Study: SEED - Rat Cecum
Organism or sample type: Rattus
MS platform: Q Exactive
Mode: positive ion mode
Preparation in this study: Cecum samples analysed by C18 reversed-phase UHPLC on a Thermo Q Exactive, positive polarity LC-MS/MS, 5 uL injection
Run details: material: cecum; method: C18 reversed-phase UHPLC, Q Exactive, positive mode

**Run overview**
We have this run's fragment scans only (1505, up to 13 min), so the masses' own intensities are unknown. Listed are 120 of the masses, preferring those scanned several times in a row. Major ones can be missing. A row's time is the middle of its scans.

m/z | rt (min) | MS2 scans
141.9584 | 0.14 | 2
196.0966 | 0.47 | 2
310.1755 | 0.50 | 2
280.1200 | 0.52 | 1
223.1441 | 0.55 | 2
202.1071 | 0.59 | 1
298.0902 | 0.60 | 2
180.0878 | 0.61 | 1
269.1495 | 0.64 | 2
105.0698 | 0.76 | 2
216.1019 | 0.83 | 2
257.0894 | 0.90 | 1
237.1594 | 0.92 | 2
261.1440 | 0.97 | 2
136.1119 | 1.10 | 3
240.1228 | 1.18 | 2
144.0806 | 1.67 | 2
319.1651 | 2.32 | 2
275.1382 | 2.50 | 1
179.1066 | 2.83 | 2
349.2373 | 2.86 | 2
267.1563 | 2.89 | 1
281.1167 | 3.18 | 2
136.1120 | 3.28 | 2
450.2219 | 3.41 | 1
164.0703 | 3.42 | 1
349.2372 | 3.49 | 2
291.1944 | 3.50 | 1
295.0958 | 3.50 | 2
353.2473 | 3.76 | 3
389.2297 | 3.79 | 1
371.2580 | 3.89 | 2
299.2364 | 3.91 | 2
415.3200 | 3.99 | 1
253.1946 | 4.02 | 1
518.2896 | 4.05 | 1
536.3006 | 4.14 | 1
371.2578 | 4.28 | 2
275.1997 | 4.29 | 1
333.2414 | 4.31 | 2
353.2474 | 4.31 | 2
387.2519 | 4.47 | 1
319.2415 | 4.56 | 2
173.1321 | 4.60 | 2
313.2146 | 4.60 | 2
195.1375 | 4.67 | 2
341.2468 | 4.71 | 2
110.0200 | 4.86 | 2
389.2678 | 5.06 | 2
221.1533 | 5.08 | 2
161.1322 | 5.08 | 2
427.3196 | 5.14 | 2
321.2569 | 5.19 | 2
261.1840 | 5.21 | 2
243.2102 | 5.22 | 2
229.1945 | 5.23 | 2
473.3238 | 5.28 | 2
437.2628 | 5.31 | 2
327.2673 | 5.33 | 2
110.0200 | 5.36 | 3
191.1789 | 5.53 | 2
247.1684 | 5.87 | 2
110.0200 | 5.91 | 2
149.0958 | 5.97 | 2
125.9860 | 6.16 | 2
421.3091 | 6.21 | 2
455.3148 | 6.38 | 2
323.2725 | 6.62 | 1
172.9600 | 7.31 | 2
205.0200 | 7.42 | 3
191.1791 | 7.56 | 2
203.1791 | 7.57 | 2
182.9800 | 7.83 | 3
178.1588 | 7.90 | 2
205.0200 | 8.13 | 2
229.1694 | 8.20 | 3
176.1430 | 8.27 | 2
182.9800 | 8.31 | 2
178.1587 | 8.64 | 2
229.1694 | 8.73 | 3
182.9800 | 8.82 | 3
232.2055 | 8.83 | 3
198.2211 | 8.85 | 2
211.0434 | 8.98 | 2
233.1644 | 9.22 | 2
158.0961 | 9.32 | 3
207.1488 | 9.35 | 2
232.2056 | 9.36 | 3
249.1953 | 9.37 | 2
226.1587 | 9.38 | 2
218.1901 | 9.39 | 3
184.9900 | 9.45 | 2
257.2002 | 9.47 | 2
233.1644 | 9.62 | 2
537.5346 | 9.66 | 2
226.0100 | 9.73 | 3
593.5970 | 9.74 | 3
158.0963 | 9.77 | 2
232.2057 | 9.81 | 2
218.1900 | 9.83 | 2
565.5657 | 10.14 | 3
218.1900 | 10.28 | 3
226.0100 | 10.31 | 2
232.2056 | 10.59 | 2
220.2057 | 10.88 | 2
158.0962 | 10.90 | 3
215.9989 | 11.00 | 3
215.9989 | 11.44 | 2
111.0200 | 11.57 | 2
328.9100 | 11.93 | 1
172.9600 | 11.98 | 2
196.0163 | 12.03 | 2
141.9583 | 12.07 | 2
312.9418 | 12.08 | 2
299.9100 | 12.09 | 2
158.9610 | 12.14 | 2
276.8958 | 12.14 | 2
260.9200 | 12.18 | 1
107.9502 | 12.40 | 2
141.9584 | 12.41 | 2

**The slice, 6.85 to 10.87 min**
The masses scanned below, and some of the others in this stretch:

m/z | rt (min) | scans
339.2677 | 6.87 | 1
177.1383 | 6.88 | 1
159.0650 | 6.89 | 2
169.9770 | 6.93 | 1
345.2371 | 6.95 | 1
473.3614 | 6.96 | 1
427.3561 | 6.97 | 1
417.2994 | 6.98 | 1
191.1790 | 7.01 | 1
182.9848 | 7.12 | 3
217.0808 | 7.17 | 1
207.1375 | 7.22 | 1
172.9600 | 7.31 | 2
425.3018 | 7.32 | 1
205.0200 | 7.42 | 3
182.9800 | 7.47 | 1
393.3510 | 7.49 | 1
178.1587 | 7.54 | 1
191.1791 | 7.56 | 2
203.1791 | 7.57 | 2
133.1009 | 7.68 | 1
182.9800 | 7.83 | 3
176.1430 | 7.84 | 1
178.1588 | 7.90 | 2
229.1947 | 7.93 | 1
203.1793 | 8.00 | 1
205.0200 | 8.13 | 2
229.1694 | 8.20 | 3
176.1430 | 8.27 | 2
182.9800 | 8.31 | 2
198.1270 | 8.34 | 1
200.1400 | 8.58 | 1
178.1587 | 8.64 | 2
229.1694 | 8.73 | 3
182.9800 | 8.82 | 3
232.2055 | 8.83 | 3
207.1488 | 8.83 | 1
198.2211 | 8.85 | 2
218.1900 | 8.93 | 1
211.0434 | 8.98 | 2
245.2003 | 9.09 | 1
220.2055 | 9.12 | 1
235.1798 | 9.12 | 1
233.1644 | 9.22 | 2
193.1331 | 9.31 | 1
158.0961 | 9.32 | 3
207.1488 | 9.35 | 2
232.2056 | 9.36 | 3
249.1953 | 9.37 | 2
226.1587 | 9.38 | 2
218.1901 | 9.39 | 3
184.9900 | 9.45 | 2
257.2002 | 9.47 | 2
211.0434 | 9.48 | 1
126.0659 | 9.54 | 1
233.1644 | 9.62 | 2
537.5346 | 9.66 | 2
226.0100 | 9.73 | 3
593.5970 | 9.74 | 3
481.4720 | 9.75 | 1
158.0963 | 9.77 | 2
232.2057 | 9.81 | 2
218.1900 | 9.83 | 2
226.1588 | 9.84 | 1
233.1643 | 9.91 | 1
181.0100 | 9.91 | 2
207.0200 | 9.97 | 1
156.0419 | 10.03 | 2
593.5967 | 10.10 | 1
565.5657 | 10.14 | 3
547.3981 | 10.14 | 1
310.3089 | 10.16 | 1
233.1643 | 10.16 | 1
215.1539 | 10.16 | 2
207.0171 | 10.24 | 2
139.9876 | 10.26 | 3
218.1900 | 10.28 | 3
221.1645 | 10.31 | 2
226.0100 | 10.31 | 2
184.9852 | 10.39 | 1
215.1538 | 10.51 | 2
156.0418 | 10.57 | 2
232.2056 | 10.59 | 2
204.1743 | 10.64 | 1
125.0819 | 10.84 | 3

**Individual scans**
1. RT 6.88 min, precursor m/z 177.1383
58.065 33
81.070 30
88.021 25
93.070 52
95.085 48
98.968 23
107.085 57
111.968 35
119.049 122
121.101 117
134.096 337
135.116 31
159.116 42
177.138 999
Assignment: Likely formula C11H16N2 ([M+H]+, ion C11H17N2+). Estimated probability 0.89.
Peaks: 177.138 C11H17N2+ precursor; 135.116 C10H15+ (loss of CH2N2); 134.096 C9H12N+ (loss of C2H5N); 121.101 C9H13+ (loss of C2H4N2); 107.085 C8H11+ (loss of C3H6N2); 95.085 C7H11+ (loss of C4H6N2); 93.070 C7H9+ (loss of C4H8N2); 81.070 C6H9+ (loss of C5H8N2); 58.065 C3H8N+ (loss of C8H9N)
Structure candidates for C11H16N2 [M+H]+, most likely first: 1-(3-Methylphenyl)piperazine, Cc1cccc(N2CCNCC2)c1 0.10; 1-(4-methylphenyl)piperazine, Cc1ccc(N2CCNCC2)cc1 0.06; Ortho-Methylphenylpiperazine, Cc1ccccc1N1CCNCC1 0.04; other 0.80

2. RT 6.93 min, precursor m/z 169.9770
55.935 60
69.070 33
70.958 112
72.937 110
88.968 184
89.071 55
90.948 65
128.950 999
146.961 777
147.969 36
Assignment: Likely inorganic or metal-containing ion. Estimated probability 0.80.

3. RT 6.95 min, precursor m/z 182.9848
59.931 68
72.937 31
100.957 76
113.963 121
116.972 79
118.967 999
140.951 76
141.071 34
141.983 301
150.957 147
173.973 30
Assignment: Likely inorganic or metal-containing ion. Estimated probability 0.80.

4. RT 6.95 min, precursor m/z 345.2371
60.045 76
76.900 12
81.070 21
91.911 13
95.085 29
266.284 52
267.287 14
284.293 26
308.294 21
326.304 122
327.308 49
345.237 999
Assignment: Small ions: 95.085 C7H11+, 81.070 C6H9+, 60.045 C2H6NO+. No formula scored well. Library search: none.

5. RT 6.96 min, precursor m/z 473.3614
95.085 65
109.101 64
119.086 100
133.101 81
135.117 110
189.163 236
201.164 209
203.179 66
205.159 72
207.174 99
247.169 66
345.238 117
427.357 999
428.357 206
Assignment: Level 3: C30H48O4 | [M+H]+ | Hederagenin or isomer | CC1(C)CCC2(C(=O)O)CCC3(C)C(=CCC4C5(C)CCC(O)C(C)(CO)C5CCC43C)C2C1. Class: Lipids and lipid-like molecules > Prenol lipids.
Peaks: 427.357 C29H47O2+ (loss of CH2O2); 247.169 C16H23O2+; 207.174 C14H23O+; 205.159 C14H21O+; 203.179 C15H23+; 201.164 C15H21+; 189.163 C14H21+; 135.117 C10H15+; 133.101 C10H13+; 119.086 C9H11+; 109.101 C8H13+; 95.085 C7H11+

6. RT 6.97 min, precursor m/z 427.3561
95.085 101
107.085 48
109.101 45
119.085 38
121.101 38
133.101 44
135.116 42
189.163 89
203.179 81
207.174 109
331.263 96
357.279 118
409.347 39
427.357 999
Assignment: Composition C29H47O2+; not identified further. This scan alone may not settle the call. Estimated probability 0.95.
Peaks: 427.357 C29H47O2+ precursor; 409.347 C29H45O+ (loss of H2O); 357.279 C24H37O2+ (loss of C5H10); 331.263 C22H35O2+ (loss of C7H12); 207.174 C14H23O+; 203.179 C15H23+; 189.163 C14H21+; 135.116 C10H15+; 133.101 C10H13+; 121.101 C9H13+; 119.085 C9H11+; 109.101 C8H13+; 107.085 C8H11+; 95.085 C7H11+

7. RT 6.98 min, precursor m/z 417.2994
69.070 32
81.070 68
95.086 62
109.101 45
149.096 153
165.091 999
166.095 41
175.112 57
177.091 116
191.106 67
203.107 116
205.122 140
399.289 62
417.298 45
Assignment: Composition C26H41O4+; not identified further. Estimated probability 1.00. Likely class: Prenol lipids.
Peaks: 417.298 C26H41O4+ precursor; 399.289 C26H39O3+ (loss of H2O); 205.122 C13H17O2+; 191.106 C12H15O2+; 177.091 C11H13O2+; 175.112 C12H15O+; 165.091 C10H13O2+; 149.096 C10H13O+; 109.101 C8H13+; 95.086 C7H11+; 81.070 C6H9+

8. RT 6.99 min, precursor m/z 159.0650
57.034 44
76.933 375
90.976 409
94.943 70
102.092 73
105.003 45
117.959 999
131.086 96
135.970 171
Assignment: Likely inorganic or metal-containing ion. Estimated probability 0.80.

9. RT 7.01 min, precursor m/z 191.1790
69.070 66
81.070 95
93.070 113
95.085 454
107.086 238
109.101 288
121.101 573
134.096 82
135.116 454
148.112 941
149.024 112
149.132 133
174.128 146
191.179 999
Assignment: Composition C14H23+; not identified further. Estimated probability 1.00.
Peaks: 191.179 C14H23+ precursor; 149.132 C11H17+ (loss of C3H6); 135.116 C10H15+ (loss of C4H8); 121.101 C9H13+ (loss of C5H10); 109.101 C8H13+ (loss of C6H10); 107.086 C8H11+ (loss of C6H12); 95.085 C7H11+ (loss of C7H12); 93.070 C7H9+ (loss of C7H14); 81.070 C6H9+ (loss of C8H14); 69.070 C5H9+ (loss of C9H14)

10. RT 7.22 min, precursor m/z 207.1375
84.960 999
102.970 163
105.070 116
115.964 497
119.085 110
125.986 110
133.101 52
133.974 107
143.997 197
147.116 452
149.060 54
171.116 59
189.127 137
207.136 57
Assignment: Best ion formula, uncertain: C13H19O2+. This spectrum alone may not be enough to confirm it. Some main peaks are unassigned, so the spectrum may be mixed.

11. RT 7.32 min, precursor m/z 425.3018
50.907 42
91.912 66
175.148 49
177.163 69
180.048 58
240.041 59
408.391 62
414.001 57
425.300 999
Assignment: Tentatively CP 55, CCCCCCC(C)(C)c1ccc(C2CC(O)CC3CCC(CO)CC32)c(O)c1 (C26H42O3, [M+Na]+).

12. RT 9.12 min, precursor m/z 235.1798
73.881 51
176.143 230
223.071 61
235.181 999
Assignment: Likely formula C14H22N2O ([M+H]+, ion C14H23N2O+). Estimated probability 0.92.
Peaks: 235.181 C14H23N2O+ precursor; 176.143 C12H18N+ (loss of C2H5NO)

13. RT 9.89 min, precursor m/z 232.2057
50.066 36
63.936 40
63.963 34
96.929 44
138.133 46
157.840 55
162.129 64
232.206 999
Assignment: Composition C16H26N+; not identified further. This scan alone may not settle the call.

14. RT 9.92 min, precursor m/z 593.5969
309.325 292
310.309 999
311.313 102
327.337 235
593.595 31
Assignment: [M+H]+ of C38H76N2O2; probably CCCCCCCCCCCCCCCCCC(=O)NCCNC(=O)CCCCCCCCCCCCCCCCC or a near isomer. Estimated probability 0.75. Likely class: Fatty Acyls.
Peaks: 593.595 C38H77N2O2+ precursor; 327.337 C20H43N2O+; 310.309 C20H40NO+; 309.325 C20H41N2+

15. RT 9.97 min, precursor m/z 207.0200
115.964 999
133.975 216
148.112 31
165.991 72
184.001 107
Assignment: Likely inorganic or metal-containing ion. This scan alone may not settle the call. Estimated probability 0.78.

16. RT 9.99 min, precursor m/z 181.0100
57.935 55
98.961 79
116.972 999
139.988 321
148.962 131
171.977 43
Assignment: Likely inorganic or metal-containing ion. Estimated probability 0.80.

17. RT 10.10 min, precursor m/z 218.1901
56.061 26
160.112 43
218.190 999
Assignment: Likely formula C15H23N ([M+H]+, ion C15H24N+). This scan alone may not settle the call. Estimated probability 0.78.
Peaks: 218.190 C15H24N+ precursor; 160.112 C11H14N+ (loss of C4H10)
Structure candidates for C15H23N [M+H]+, most likely first: 3,5,5,8,8-pentamethyl-6,7-dihydronaphthalen-2-amine, Cc1cc2c(cc1N)C(C)(C)CCC2(C)C 0.16; Myrmicarin 217, CCCc1c(CC)c2n3c1CCC3CCC2 0.03; other 0.81

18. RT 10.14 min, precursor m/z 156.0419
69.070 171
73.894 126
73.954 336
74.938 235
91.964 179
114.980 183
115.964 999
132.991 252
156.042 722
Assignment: Likely inorganic or metal-containing ion. Estimated probability 0.80.

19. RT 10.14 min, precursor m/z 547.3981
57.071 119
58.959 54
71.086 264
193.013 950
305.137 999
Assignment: Likely formula C33H54O6 ([M+H]+, ion C33H55O6+). Estimated probability 1.00. Likely class: Benzene and substituted derivatives.
Peaks: 305.137 C17H21O5+; 193.013 C9H5O5+; 71.086 C5H11+; 57.071 C4H9+

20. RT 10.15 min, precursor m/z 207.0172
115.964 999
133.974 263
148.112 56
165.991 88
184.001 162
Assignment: Likely inorganic or metal-containing ion. Estimated probability 0.80.

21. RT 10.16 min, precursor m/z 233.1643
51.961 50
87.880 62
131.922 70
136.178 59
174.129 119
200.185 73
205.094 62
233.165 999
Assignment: Best ion formula, uncertain: C14H21N2O+.

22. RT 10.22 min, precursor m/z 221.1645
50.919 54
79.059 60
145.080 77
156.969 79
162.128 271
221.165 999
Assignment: Likely formula C13H20N2O ([M+H]+, ion C13H21N2O+). Estimated probability 0.84.
Peaks: 221.165 C13H21N2O+ precursor; 162.128 C11H16N+ (loss of C2H5NO)

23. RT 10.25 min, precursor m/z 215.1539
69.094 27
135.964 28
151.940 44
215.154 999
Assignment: Best ion formula, uncertain: C14H19N2+. This scan alone may not settle the call.

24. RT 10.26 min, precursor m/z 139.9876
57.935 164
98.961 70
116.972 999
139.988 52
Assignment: Likely inorganic or metal-containing ion. Estimated probability 0.80.

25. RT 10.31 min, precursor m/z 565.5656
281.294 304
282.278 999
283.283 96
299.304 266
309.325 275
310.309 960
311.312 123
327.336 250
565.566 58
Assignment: [M+H]+ of C36H72N2O2; probably N-[2-(hexadecanoylamino)ethyl]octadecanamide, CCCCCCCCCCCCCCCCCC(=O)NCCNC(=O)CCCCCCCCCCCCCCC or a near isomer. Estimated probability 0.73. Likely class: Fatty Acyls.
Peaks: 565.566 C36H73N2O2+ precursor; 327.336 C20H43N2O+; 309.325 C20H41N2+; 299.304 C18H39N2O+; 282.278 C18H36NO+; 281.294 C18H37N2+

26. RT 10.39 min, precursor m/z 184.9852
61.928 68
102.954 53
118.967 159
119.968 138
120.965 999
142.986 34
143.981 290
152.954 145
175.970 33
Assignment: Likely inorganic or metal-containing ion. Estimated probability 0.80.

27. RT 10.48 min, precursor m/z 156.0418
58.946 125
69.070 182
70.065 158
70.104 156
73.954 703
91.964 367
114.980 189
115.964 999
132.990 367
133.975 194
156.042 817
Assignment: Likely inorganic or metal-containing ion. This scan alone may not settle the call. Estimated probability 0.78.

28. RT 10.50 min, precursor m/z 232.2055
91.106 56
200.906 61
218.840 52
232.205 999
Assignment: Composition C16H26N+; not identified further. This scan alone may not settle the call.

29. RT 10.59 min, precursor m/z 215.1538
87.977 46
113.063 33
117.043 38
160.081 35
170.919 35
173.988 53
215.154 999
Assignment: Best ion formula, uncertain: C14H19N2+. This scan alone may not settle the call.

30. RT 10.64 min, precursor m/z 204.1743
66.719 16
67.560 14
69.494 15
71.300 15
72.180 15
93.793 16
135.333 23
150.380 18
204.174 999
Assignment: Best ion formula, uncertain: C14H22N+. This scan alone may not settle the call.

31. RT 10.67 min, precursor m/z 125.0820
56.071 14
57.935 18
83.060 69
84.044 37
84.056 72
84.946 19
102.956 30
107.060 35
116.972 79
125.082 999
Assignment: Best ion formula, uncertain: C5H9N4+.

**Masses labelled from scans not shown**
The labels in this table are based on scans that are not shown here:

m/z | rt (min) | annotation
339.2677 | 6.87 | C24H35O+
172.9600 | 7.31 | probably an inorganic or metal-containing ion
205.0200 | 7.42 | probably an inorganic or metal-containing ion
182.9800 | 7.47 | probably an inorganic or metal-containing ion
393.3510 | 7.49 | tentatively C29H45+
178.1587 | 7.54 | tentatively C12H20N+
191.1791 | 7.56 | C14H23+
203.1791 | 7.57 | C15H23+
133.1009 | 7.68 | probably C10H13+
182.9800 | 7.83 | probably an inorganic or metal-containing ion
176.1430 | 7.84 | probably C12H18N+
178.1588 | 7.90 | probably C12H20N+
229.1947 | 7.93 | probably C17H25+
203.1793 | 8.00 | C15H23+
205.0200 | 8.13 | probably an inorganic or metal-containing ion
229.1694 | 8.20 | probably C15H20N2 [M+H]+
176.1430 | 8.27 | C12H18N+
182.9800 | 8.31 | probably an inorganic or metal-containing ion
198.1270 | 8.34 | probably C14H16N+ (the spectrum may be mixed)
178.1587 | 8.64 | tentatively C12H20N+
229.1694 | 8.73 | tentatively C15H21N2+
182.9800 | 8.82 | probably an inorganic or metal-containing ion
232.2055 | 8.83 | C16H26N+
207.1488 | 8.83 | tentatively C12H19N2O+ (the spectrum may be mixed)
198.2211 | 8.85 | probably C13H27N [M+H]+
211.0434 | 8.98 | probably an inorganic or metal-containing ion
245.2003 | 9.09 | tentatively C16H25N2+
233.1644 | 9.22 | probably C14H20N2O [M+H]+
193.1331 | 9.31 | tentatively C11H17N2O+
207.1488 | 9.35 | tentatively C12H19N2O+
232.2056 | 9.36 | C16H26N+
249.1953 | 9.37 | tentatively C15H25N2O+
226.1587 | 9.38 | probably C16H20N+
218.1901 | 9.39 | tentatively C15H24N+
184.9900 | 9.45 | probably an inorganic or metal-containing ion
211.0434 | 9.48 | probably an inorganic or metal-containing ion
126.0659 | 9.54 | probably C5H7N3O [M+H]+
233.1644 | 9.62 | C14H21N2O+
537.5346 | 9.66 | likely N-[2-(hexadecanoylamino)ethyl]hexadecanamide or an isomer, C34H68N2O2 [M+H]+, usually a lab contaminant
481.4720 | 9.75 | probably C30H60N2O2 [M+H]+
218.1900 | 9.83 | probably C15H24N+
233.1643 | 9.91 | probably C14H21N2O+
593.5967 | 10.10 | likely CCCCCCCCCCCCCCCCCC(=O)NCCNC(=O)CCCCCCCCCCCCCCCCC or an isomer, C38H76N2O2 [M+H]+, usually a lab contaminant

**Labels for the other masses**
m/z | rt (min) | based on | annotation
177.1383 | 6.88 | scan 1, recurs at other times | probably C11H16N2 [M+H]+ (perhaps background, or a peak's tail)
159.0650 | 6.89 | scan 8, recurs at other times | probably an inorganic or metal-containing ion (perhaps background, or a peak's tail)
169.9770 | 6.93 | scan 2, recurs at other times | probably an inorganic or metal-containing ion (perhaps background, or a peak's tail)
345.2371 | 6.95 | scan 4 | unassigned
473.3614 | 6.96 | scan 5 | tentatively Hederagenin or an isomer, C30H48O4 [M+H]+
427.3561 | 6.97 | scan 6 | probably C29H47O2+
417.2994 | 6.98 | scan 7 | C26H41O4+
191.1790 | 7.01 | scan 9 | C14H23+
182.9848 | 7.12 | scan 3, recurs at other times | probably an inorganic or metal-containing ion (perhaps background, or a peak's tail)
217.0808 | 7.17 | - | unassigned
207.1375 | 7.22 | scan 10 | tentatively C13H19O2+ (the spectrum may be mixed)
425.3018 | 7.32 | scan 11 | tentatively CP 55, C26H42O3 [M+Na]+
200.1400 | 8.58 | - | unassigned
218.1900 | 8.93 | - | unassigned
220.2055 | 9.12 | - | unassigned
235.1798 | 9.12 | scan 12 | probably C14H22N2O [M+H]+
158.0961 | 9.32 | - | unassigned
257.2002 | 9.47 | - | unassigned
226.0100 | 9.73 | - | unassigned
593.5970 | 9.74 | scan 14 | likely CCCCCCCCCCCCCCCCCC(=O)NCCNC(=O)CCCCCCCCCCCCCCCCC or an isomer, C38H76N2O2 [M+H]+, usually a lab contaminant
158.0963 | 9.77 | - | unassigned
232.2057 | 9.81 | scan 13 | probably C16H26N+
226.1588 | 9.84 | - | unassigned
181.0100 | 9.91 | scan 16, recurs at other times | probably an inorganic or metal-containing ion (perhaps background, or a peak's tail)
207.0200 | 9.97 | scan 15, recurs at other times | probably an inorganic or metal-containing ion (perhaps background, or a peak's tail)
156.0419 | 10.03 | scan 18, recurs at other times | probably an inorganic or metal-containing ion (perhaps background, or a peak's tail)
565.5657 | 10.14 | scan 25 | likely N-[2-(hexadecanoylamino)ethyl]octadecanamide or an isomer, C36H72N2O2 [M+H]+, usually a lab contaminant
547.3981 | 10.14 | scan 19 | probably C33H54O6 [M+H]+
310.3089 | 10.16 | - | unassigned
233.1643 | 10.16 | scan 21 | tentatively C14H21N2O+
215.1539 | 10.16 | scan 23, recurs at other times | tentatively C14H19N2+ (perhaps background, or a peak's tail)
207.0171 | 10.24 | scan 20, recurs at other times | probably an inorganic or metal-containing ion (perhaps background, or a peak's tail)
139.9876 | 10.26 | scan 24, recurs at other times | probably an inorganic or metal-containing ion (perhaps background, or a peak's tail)
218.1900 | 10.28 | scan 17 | probably C15H23N [M+H]+
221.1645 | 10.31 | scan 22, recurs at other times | probably C13H20N2O [M+H]+ (perhaps background, or a peak's tail)
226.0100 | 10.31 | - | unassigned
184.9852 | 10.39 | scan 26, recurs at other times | probably an inorganic or metal-containing ion (perhaps background, or a peak's tail)
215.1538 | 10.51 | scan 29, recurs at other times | tentatively C14H19N2+ (perhaps background, or a peak's tail)
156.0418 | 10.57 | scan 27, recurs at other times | probably an inorganic or metal-containing ion (perhaps background, or a peak's tail)
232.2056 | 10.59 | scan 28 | probably C16H26N+
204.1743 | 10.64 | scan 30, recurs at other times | tentatively C14H22N+ (perhaps background, or a peak's tail)
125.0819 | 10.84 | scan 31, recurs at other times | tentatively C5H9N4+ (perhaps background, or a peak's tail)